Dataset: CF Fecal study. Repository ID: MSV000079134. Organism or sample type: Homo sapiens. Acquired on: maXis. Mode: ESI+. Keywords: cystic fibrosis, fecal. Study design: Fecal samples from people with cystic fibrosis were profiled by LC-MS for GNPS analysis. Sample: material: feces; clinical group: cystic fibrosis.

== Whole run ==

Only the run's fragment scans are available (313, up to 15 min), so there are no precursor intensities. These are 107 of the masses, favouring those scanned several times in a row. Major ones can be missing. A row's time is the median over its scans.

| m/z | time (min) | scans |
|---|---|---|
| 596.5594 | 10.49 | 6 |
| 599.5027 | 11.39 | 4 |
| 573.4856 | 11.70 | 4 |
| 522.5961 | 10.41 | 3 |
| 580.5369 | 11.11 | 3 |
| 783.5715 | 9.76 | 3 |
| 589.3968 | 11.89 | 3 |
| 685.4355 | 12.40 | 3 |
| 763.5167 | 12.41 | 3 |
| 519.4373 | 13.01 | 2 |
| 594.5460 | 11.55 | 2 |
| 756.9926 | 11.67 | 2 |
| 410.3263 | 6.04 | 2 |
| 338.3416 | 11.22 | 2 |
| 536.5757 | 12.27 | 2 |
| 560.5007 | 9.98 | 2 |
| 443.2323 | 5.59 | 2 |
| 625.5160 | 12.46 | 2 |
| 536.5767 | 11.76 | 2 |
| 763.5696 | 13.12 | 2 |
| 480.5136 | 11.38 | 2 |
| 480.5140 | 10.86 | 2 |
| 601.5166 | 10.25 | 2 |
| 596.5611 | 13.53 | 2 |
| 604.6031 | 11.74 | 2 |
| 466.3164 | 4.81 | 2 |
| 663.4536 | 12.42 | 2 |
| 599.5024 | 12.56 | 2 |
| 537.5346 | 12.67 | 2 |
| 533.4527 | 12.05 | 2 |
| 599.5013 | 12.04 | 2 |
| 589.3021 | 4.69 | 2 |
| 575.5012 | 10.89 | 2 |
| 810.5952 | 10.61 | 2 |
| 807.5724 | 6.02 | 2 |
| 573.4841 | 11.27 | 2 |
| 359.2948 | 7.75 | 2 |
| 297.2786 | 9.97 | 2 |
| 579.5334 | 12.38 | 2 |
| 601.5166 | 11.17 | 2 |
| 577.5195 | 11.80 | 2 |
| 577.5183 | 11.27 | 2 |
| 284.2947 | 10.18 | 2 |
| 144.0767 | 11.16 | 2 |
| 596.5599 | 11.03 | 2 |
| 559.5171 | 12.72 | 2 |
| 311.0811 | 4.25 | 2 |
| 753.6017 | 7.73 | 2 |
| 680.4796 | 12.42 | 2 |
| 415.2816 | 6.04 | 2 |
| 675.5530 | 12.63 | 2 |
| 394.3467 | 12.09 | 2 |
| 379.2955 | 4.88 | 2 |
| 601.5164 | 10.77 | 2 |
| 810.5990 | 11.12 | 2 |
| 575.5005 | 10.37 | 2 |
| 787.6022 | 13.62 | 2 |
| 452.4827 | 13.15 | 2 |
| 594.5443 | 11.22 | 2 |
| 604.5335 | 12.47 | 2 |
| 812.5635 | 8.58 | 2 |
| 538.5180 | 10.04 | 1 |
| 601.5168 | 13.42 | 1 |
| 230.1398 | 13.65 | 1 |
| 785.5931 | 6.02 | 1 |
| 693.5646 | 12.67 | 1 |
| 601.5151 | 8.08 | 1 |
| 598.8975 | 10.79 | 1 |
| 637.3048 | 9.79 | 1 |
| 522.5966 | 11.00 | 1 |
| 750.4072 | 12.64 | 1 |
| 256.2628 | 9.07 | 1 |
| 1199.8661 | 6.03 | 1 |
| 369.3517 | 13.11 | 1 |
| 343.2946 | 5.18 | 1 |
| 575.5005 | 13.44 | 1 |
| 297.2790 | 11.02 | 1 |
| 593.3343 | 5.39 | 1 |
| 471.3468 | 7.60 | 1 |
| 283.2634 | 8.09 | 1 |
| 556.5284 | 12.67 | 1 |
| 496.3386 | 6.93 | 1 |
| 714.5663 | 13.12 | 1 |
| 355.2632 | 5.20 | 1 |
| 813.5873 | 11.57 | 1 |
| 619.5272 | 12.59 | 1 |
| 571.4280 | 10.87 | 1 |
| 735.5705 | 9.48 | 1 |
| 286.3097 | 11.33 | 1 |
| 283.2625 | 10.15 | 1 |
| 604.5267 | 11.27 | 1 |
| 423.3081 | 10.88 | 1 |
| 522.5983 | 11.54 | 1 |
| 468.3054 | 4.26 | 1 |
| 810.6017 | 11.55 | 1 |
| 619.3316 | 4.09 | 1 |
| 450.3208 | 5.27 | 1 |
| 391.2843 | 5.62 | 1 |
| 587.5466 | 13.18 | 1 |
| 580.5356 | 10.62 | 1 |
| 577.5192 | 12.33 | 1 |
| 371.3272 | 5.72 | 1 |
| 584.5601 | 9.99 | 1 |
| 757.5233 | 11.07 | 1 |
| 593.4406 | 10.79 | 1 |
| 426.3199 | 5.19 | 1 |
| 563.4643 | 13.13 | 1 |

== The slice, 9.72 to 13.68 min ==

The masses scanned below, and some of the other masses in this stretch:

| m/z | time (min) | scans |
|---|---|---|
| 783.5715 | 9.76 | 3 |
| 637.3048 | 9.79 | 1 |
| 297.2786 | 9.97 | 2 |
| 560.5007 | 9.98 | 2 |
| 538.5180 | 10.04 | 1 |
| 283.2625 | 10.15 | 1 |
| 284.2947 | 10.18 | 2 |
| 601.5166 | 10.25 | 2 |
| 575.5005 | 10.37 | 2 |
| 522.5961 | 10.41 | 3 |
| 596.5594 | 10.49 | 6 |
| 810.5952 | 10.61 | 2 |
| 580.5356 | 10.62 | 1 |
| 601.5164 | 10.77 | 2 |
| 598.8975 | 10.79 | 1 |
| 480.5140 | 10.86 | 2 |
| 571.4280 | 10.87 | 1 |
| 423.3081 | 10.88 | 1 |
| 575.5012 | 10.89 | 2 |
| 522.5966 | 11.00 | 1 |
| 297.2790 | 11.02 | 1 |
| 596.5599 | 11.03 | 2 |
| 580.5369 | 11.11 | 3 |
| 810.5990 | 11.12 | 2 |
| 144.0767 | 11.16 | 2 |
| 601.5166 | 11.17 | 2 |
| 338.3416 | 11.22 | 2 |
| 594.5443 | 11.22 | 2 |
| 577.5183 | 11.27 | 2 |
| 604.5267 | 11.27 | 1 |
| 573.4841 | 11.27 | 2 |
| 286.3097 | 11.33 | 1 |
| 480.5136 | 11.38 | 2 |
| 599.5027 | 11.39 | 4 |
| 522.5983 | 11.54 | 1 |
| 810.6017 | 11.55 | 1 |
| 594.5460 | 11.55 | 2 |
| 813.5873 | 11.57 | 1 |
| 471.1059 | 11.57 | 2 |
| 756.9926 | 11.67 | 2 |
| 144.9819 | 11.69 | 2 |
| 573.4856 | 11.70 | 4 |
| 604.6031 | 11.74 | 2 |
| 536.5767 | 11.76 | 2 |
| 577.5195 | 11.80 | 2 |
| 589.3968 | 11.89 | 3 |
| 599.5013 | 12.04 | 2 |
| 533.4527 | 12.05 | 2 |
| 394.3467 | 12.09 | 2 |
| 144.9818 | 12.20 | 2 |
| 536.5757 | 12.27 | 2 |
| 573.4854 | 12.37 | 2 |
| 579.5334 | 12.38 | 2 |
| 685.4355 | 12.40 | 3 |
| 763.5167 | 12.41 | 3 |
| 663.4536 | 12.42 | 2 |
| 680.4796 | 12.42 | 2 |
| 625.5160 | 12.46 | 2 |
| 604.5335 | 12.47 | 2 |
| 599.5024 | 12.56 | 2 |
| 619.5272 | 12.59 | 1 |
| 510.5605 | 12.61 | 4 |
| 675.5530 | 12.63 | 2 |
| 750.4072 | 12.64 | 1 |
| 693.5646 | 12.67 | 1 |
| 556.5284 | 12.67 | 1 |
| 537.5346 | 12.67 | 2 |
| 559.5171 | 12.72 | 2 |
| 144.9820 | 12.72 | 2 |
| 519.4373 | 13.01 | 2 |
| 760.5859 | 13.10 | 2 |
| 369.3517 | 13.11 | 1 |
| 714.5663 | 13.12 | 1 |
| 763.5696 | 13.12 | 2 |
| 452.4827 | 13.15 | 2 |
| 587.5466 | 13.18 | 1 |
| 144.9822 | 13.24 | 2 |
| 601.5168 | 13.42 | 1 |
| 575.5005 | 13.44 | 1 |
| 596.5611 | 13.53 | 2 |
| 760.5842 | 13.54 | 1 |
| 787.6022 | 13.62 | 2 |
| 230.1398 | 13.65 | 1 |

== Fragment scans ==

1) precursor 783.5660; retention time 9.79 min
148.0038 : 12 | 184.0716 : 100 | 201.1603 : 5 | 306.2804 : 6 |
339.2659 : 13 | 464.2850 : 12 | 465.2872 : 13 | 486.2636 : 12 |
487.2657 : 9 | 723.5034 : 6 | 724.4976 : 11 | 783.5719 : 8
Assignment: Best ion formula, uncertain: C43H80N2O8P+. Confidence 0.56.
Assigned peaks: 201.1603: C10H21N2O2+; 465.2872: C25H42N2O4P+; 723.5034: C40H72N2O7P+; 783.5719: precursor

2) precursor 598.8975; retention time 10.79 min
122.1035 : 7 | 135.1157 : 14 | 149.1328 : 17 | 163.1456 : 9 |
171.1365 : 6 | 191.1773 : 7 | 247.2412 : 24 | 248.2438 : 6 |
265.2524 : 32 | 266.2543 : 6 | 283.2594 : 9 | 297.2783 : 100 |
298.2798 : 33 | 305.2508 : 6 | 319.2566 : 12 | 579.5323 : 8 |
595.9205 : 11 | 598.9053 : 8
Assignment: Fragments with one fitting formula: 149.1328 C11H17+, 135.1157 C10H15+.

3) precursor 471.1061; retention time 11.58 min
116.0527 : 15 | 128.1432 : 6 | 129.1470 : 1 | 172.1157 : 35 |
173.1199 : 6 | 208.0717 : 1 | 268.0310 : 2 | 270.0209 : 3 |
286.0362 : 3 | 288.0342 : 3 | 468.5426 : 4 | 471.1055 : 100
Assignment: Probably not a sample metabolite as such: aluminium adduct ion, AlC17H25O12Na+. Confidence 0.61.

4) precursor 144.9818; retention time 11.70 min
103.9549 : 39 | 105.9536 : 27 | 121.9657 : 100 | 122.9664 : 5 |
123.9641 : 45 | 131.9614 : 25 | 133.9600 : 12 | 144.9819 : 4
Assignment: Likely inorganic or metal-containing ion. Confidence 0.80.

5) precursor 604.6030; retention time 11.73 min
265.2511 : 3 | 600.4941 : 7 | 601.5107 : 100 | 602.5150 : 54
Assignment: Likely inorganic or metal-containing ion. Confidence 0.80.

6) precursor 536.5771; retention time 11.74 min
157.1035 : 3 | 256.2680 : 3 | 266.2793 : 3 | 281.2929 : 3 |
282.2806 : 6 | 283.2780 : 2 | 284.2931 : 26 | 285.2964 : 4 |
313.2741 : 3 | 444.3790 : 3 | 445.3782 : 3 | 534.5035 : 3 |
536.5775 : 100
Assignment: The ion is C36H74NO+. This scan alone may not settle the call.

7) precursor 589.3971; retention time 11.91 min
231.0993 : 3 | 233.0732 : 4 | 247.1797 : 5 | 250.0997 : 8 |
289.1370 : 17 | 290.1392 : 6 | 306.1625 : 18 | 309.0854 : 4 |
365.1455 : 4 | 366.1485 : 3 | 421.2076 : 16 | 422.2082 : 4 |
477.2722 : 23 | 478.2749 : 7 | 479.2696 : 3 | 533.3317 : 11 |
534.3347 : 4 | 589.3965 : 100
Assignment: Tentatively CCCCCCCCSc1nc(Nc2cc(C(C)(C)C)c(O)c(C(C)(C)C)c2)nc(SCCCCCCCC)n1 (C33H56N4OS2, [M+H]+). Confidence 0.70. Class: Thioethers.
Ranked candidates for C33H56N4OS2 [M+H]+: CCCCCCCCSc1nc(Nc2cc(C(C)(C)C)c(O)c(C(C)(C)C)c2)nc(SCCCCCCCC)n1, p=0.70; none of these, p=0.30
Assigned peaks: 233.0732: C12H13N2OS+; 247.1797: C15H23N2O+; 250.0997: C12H16N3OS+; 289.1370: C16H21N2OS+; 306.1625: C16H24N3OS+; 365.1455: C17H25N4OS2+; 421.2076: C21H33N4OS2+; 477.2722: C25H41N4OS2+; 533.3317: C29H49N4OS2+; 589.3965: precursor

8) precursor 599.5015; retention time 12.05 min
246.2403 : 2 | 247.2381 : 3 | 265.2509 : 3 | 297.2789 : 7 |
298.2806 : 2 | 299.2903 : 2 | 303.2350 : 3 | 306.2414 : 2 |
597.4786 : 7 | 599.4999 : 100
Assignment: The ion is C37H68NaO4+. This scan alone may not settle the call.

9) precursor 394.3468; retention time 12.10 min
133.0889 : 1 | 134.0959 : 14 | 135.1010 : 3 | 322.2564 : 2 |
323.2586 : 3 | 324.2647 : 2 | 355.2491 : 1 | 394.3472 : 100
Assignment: Likely DODPA, CC(C)(C)CC(C)(C)c1ccc(Nc2ccc(C(C)(C)CC(C)(C)C)cc2)cc1 (C28H43N, [M+H]+). Confidence 0.71.
Ranked candidates for C28H43N [M+H]+: DODPA, CC(C)(C)CC(C)(C)c1ccc(Nc2ccc(C(C)(C)CC(C)(C)C)cc2)cc1, p=0.71; CCCCCC(C)(C)c1ccc(Nc2ccc(C(C)(C)CCCCC)cc2)cc1, p=0.12; CCC(C)(C)C(C)(C)c1ccc(Nc2ccc(C(C)(C)C(C)(C)CC)cc2)cc1, p=0.04; none of these, p=0.13
Assigned peaks: 134.0959: C9H12N+; 323.2586: C23H33N+•; 394.3472: precursor

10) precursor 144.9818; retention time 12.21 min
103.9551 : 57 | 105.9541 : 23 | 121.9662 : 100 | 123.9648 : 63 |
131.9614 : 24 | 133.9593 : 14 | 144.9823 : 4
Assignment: Likely inorganic or metal-containing ion. Confidence 0.80.

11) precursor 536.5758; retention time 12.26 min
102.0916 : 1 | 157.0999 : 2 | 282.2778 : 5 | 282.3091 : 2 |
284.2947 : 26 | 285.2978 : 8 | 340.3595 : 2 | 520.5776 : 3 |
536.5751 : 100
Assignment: [M+H]+ of C36H73NO; a weak lead is N-octadecyloctadecanamide, CCCCCCCCCCCCCCCCCCNC(=O)CCCCCCCCCCCCCCCCC or something close to it. Confidence 0.67.
Assigned peaks: 102.0916: C5H12NO+; 282.2778: C18H36NO+; 284.2947: C18H38NO+; 536.5751: precursor

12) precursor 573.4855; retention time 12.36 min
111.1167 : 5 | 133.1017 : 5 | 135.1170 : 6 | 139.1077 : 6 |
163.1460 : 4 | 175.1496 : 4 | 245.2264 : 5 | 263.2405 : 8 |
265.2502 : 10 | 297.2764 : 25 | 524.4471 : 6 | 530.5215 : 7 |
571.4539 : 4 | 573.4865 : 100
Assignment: Fragments with one fitting formula: 135.1170 C10H15+, 133.1017 C10H13+, 111.1167 C8H15+.

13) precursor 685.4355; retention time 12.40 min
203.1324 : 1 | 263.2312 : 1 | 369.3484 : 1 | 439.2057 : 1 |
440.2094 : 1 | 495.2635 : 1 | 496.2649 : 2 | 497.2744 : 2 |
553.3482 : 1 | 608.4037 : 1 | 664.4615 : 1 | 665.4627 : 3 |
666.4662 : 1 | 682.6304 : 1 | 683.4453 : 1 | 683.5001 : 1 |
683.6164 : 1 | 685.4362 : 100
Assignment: Best ion formula, uncertain: C42H63NaO4P+. Another ion of the same compound would help confirm this.

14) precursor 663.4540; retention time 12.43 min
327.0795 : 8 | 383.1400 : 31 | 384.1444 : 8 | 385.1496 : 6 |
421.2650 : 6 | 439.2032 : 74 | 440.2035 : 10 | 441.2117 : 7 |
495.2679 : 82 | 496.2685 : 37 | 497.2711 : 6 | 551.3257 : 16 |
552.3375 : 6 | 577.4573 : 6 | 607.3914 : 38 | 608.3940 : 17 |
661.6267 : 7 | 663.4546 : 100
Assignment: Putatively Tris(2,4-di-tert-butylphenyl)phosphate (C42H63O4P, [M+H]+): CC(C)(C)c1ccc(OP(=O)(Oc2ccc(C(C)(C)C)cc2C(C)(C)C)Oc2ccc(C(C)(C)C)cc2C(C)(C)C)c(C(C)(C)C)c1 A positional isomer or stereoisomer could give the same spectrum.
Assigned peaks: 383.1400: C22H24O4P+; 439.2032: C26H32O4P+; 551.3257: C34H48O4P+; 607.3914: C38H56O4P+; 663.4546: precursor

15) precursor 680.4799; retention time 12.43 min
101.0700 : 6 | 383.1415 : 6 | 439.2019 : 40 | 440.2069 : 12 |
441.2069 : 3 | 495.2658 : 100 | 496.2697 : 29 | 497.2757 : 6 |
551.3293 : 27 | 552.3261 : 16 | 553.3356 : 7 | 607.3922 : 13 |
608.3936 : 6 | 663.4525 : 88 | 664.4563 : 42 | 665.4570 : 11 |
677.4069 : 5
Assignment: Comes out with scan 14, and together they fit one molecule, C42H63O4P, as [M+H]+ there and [M+NH4]+ here. Likely Tris(2,4-di-tert-butylphenyl)phosphate, CC(C)(C)c1ccc(OP(=O)(Oc2ccc(C(C)(C)C)cc2C(C)(C)C)Oc2ccc(C(C)(C)C)cc2C(C)(C)C)c(C(C)(C)C)c1 (C42H63O4P, [M+NH4]+). Confidence 0.84. Class: Organic phosphoric acids and derivatives.
Ranked candidates for C42H63O4P [M+NH4]+: Tris(2,4-di-tert-butylphenyl)phosphate, CC(C)(C)c1ccc(OP(=O)(Oc2ccc(C(C)(C)C)cc2C(C)(C)C)Oc2ccc(C(C)(C)C)cc2C(C)(C)C)c(C(C)(C)C)c1, p=0.84; none of these, p=0.16
Assigned peaks: 383.1415: C22H24O4P+; 439.2019: C26H32O4P+; 495.2658: C30H40O4P+; 551.3293: C34H48O4P+; 607.3922: C38H56O4P+; 663.4525: C42H64O4P+

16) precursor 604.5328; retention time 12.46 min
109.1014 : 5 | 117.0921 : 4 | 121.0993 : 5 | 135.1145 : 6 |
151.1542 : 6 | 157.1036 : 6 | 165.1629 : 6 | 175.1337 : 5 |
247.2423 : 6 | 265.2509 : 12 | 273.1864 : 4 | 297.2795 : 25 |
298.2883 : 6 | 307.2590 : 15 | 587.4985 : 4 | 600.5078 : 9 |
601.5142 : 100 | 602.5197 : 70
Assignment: Fragments with one fitting formula: 165.1629 C12H21+, 109.1014 C8H13+.

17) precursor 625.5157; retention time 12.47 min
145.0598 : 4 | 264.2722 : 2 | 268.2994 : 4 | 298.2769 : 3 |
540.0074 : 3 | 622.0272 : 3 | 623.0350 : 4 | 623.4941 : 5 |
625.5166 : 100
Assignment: Best ion formula, uncertain: C39H70NaO4+. Another ion of the same compound would help confirm this.

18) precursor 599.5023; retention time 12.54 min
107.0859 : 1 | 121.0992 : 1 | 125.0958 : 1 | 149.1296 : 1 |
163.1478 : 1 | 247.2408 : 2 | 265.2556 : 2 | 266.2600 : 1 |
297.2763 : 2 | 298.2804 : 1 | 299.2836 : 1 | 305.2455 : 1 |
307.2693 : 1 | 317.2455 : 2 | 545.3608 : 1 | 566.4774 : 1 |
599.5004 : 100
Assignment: Best ion formula, uncertain: C39H67O4+.

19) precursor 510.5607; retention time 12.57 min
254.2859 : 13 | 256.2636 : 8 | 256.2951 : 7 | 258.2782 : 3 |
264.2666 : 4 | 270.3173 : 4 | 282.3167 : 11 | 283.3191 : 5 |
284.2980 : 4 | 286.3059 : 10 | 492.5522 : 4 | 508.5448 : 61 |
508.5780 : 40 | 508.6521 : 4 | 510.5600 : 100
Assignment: The ion is C34H72NO+. This scan alone may not settle the call.

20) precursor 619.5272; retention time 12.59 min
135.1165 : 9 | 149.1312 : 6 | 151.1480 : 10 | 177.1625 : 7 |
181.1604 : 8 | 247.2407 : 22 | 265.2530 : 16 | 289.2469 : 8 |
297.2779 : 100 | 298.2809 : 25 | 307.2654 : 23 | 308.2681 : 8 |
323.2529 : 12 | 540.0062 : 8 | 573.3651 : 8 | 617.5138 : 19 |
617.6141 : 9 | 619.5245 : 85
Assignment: C37H72NaO5+; most likely C37H72O5 as [M+Na]+. No structure assigned. Confidence 0.85. Class: Fatty Acyls. Another ion of the same compound would help confirm this.
Assigned peaks: 135.1165: C10H15+; 149.1312: C11H17+; 151.1480: C11H19+; 177.1625: C13H21+; 247.2407: C18H31+; 265.2530: C18H33O+; 297.2779: C19H37O2+; 619.5245: precursor

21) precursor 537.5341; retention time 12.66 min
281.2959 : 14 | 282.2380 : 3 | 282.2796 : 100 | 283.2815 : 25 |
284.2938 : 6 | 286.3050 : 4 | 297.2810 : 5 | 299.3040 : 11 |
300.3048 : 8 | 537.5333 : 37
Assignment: [M+H]+ of C34H68N2O2; a weak lead is N-[2-(hexadecanoylamino)ethyl]hexadecanamide, CCCCCCCCCCCCCCCC(=O)NCCNC(=O)CCCCCCCCCCCCCCC or something close to it. Confidence 0.67. Class: Fatty Acyls.
Assigned peaks: 281.2959: C18H37N2+; 282.2796: C18H36NO+; 284.2938: C18H38NO+; 299.3040: C18H39N2O+; 537.5333: precursor

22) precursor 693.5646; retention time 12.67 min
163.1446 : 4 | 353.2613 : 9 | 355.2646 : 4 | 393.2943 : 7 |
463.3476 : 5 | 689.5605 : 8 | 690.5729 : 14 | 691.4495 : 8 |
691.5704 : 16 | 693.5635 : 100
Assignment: Likely inorganic or metal-containing ion. Confidence 0.80.

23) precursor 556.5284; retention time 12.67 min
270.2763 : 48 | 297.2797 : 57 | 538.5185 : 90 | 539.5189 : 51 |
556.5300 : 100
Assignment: A weak lead: Cer 34:0;O3, C34H69NO4, [M+H]+. Confidence 0.53.
Assigned peaks: 297.2797: C19H37O2+; 538.5185: C34H68NO3+; 556.5300: precursor

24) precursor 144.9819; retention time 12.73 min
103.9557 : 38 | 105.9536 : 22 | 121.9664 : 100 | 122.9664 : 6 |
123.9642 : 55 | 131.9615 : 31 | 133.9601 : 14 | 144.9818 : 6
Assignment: Likely inorganic or metal-containing ion. Confidence 0.80.

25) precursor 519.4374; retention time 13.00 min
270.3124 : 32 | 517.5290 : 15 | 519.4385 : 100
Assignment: The ion is C31H60NaO4+. Another ion of the same compound would help confirm this.

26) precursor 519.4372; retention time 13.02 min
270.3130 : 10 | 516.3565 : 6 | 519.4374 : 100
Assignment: The ion is C31H60NaO4+. Another ion of the same compound would help confirm this.

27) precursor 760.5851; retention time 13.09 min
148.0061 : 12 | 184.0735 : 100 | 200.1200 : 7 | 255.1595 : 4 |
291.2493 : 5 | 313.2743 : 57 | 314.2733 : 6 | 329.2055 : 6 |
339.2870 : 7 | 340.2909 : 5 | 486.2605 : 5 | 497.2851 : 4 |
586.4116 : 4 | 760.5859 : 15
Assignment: PC 34:1, C42H82NO8P, [M+H]+; phosphatidylcholine by its class-specific fragments.
Assigned peaks: 184.0735: C5H15NO4P+; 313.2743: C19H37O3+; 339.2870: C21H39O3+; 760.5859: precursor

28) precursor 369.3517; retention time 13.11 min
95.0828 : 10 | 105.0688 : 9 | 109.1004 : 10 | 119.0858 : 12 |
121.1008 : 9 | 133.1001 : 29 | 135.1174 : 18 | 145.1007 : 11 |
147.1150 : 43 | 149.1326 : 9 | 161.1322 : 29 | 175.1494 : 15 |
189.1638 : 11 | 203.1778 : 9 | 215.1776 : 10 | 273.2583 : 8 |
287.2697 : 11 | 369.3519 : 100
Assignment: The ion is C27H45+. Confidence 1.00. Class: Steroids and steroid derivatives.
Assigned peaks: 105.0688: C8H9+; 109.1004: C8H13+; 119.0858: C9H11+; 121.1008: C9H13+; 133.1001: C10H13+; 135.1174: C10H15+; 145.1007: C11H13+; 149.1326: C11H17+; 161.1322: C12H17+; 189.1638: C14H21+; 273.2583: C20H33+; 369.3519: precursor

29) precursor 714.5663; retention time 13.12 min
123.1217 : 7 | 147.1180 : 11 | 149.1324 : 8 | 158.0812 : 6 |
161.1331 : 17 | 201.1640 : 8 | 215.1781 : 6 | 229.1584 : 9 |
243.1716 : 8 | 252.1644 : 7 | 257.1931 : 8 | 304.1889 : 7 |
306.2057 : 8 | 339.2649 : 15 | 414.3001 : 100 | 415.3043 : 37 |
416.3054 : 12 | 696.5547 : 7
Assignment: C44H76NO6+; most likely C44H75NO6 as [M+H]+. No structure assigned. Confidence 0.90. Class: Steroids and steroid derivatives.
Ranked candidates for C44H75NO6 [M+H]+: CCCCCCCCC=CCCCCCCCC(=O)OC1CCC2(C)C(CCC3C2CC(O)C2(C)C(C(C)CCC(=O)NCC(=O)O)CCC32)C1 (in silico), p=0.14; none of these, p=0.86
Assigned peaks: 149.1324: C11H17+; 158.0812: C7H12NO3+; 161.1331: C12H17+; 201.1640: C15H21+; 215.1781: C16H23+; 229.1584: C16H21O+; 304.1889: C18H26NO3+; 306.2057: C18H28NO3+; 414.3001: C26H40NO3+; 696.5547: C44H74NO5+

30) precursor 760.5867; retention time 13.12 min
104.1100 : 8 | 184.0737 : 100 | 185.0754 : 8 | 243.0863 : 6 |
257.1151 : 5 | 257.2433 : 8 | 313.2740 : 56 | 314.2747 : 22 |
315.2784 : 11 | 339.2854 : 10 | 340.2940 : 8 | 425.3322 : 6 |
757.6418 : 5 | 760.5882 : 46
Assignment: [M+H]+ of PC 34:1, C42H82NO8P (rule-based lipid annotation). Sum composition; the individual chains are not resolved.
Assigned peaks: 184.0737: C5H15NO4P+; 257.1151: C9H22O6P+; 313.2740: C19H37O3+; 760.5882: precursor

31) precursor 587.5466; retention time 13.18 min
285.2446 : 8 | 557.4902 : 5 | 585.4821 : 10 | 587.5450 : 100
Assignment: The ion is C36H72N2NaO2+. Another ion of the same compound would help confirm this.

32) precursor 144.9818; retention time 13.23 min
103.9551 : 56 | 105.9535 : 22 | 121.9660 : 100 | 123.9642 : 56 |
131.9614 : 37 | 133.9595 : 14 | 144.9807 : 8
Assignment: Likely inorganic or metal-containing ion. Confidence 0.80.

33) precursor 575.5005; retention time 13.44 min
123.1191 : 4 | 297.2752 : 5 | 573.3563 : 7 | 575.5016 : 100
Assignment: Best ion formula, uncertain: C35H68NaO4+. This scan alone may not settle the call.

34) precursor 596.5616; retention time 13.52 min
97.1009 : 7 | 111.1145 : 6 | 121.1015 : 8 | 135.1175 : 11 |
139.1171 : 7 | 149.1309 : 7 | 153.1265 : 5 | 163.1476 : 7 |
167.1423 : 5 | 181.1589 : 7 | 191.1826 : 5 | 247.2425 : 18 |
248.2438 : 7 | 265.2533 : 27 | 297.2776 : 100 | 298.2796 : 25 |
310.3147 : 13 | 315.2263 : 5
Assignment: C37H74NO4+; most likely C37H70O4 as [M+NH4]+. No structure assigned. Confidence 0.80.
Assigned peaks: 97.1009: C7H13+; 121.1015: C9H13+; 135.1175: C10H15+; 153.1265: C10H17O+; 163.1476: C12H19+; 167.1423: C11H19O+; 181.1589: C12H21O+; 247.2425: C18H31+; 265.2533: C18H33O+; 297.2776: C19H37O2+

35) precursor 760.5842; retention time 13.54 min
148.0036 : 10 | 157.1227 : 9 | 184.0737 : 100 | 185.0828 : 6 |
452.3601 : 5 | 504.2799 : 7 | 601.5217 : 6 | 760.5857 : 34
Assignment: PC 34:1, C42H82NO8P, [M+H]+; phosphatidylcholine by its class-specific fragments.
Assigned peaks: 157.1227: C9H17O2+; 184.0737: C5H15NO4P+; 760.5857: precursor

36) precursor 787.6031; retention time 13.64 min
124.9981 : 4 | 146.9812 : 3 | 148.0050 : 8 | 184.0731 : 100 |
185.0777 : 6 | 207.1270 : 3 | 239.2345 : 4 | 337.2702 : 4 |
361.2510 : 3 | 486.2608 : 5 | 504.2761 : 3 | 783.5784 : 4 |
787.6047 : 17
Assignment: The ion is C44H85NO8P+. Confidence 0.96. Class: Glycerophospholipids. The selected precursor is its M+1 isotope peak.

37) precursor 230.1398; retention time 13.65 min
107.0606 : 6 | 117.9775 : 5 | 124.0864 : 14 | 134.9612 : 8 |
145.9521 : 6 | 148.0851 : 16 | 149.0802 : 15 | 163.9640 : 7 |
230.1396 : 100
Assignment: The ion is C12H16N5+. This scan alone may not settle the call.

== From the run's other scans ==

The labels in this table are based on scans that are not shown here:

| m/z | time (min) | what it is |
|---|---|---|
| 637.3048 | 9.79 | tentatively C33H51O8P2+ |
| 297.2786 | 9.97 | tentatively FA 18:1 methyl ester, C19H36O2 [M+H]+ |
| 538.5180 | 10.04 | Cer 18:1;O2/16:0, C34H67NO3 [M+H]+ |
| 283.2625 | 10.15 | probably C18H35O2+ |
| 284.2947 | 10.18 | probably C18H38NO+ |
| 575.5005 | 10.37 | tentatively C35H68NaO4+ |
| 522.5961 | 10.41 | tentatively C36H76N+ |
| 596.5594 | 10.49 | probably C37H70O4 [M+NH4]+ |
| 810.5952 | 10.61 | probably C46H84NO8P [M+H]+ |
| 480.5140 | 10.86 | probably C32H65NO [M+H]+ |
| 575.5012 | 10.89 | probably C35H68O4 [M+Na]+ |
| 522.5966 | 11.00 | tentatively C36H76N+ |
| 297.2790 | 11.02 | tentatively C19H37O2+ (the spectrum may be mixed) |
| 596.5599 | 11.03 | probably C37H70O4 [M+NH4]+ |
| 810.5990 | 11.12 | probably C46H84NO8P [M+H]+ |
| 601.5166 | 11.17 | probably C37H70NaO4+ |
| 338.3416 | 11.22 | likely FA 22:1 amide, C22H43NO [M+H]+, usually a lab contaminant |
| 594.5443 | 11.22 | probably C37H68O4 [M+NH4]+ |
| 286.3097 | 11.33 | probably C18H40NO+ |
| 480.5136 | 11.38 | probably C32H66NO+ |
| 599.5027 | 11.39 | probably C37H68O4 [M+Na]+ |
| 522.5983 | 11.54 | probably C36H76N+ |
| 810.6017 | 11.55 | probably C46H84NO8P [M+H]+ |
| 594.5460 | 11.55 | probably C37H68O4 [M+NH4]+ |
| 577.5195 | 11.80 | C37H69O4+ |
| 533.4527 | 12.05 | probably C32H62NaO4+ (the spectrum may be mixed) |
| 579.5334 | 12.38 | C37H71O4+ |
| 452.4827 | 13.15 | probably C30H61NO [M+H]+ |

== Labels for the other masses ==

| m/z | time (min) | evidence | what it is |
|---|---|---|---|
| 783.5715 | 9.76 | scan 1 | tentatively C43H80N2O8P+ |
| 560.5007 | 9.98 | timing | probably [M+Na]+ of the molecule that gives 538.5180 (Cer 18:1;O2/16:0) |
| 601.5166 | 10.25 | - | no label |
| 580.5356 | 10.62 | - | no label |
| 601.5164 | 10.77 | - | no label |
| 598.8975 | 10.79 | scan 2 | no label |
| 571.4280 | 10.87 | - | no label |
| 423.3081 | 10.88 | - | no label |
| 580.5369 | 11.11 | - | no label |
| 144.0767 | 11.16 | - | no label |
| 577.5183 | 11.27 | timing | probably [M+H]+ of the molecule that gives 594.5443 (C37H68O4) |
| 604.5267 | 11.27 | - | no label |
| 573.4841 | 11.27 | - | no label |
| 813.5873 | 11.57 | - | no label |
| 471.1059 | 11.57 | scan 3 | probably an aluminium adduct ion |
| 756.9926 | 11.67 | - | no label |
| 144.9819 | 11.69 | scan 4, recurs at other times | probably an inorganic or metal-containing ion (perhaps background, or a peak's tail) |
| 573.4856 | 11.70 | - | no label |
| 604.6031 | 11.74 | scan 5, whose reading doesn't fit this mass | no label |
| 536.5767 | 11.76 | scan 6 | probably C36H74NO+ |
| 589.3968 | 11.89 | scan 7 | tentatively CCCCCCCCSc1nc(Nc2cc(C(C)(C)C)c(O)c(C(C)(C)C)c2)nc(SCCCCCCCC)n1, C33H56N4OS2 [M+H]+, usually a lab contaminant |
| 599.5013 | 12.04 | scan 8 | probably C37H68NaO4+ |
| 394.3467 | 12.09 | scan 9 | likely DODPA, C28H43N [M+H]+, usually a lab contaminant |
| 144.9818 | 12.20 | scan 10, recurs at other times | probably an inorganic or metal-containing ion (perhaps background, or a peak's tail) |
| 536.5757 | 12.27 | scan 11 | tentatively N-octadecyloctadecanamide or an isomer, C36H73NO [M+H]+, usually a lab contaminant |
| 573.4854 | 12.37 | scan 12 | no label |
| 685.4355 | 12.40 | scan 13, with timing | probably [M+Na]+ of the molecule that gives 663.4536 (putatively Tris(2,4-di-tert-butylphenyl)phosphate), usually a lab contaminant |
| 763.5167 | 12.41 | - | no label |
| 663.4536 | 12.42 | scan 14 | putatively Tris(2,4-di-tert-butylphenyl)phosphate, C42H63O4P [M+H]+, usually a lab contaminant |
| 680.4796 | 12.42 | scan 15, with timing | probably [M+NH4]+ of the molecule that gives 663.4536 (putatively Tris(2,4-di-tert-butylphenyl)phosphate), usually a lab contaminant |
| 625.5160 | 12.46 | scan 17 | tentatively C39H70NaO4+ |
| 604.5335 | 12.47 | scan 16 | no label |
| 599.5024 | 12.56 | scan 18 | tentatively C39H67O4+ |
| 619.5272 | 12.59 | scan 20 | probably C37H72O5 [M+Na]+ |
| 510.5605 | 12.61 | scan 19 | probably C34H72NO+ |
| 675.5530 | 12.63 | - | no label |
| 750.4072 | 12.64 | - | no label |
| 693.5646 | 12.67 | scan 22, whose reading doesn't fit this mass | no label |
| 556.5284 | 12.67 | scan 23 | tentatively Cer 34:0;O3, C34H69NO4 [M+H]+ |
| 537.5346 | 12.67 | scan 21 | tentatively N-[2-(hexadecanoylamino)ethyl]hexadecanamide or an isomer, C34H68N2O2 [M+H]+, usually a lab contaminant |
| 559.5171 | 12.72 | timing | probably [M+Na]+ of the molecule that gives 537.5346 (tentatively N-[2-(hexadecanoylamino)ethyl]hexadecanamide or an isomer), usually a lab contaminant |
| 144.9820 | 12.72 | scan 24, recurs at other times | probably an inorganic or metal-containing ion (perhaps background, or a peak's tail) |
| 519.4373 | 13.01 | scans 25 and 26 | probably C31H60NaO4+ |
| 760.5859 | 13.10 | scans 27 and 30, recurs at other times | PC 34:1, C42H82NO8P [M+H]+ (perhaps background, or a peak's tail) |
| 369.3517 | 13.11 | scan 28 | C27H45+ |
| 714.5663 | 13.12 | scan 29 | probably C44H75NO6 [M+H]+ |
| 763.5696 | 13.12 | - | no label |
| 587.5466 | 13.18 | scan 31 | probably C36H72N2NaO2+ |
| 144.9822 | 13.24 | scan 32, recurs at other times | probably an inorganic or metal-containing ion (perhaps background, or a peak's tail) |
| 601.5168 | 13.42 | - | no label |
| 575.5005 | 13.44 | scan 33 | tentatively C35H68NaO4+ |
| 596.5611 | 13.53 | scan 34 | probably C37H70O4 [M+NH4]+ |
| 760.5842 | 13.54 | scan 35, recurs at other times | PC 34:1, C42H82NO8P [M+H]+ (perhaps background, or a peak's tail) |
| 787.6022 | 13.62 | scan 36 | perhaps an isotope peak of C44H85NO8P+ |
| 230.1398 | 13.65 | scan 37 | probably C12H16N5+ |

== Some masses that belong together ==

- At 10.04 min, 2 masses probably come from one molecule, Cer 18:1;O2/16:0 (C34H67NO3): 538.5180 [M+H]+ and 560.5007 [M+Na]+.
- At 11.22 min, 2 masses probably come from one molecule, C37H68O4: 594.5443 [M+NH4]+ and 577.5183 [M+H]+.
- At 12.42 min, 3 masses probably come from one molecule, putatively Tris(2,4-di-tert-butylphenyl)phosphate (C42H63O4P), usually a lab contaminant: 663.4536 [M+H]+, 685.4355 [M+Na]+ and 680.4796 [M+NH4]+.
- At 12.67 min, 2 masses probably come from one molecule, tentatively N-[2-(hexadecanoylamino)ethyl]hexadecanamide or an isomer (C34H68N2O2), usually a lab contaminant: 537.5346 [M+H]+ and 559.5171 [M+Na]+.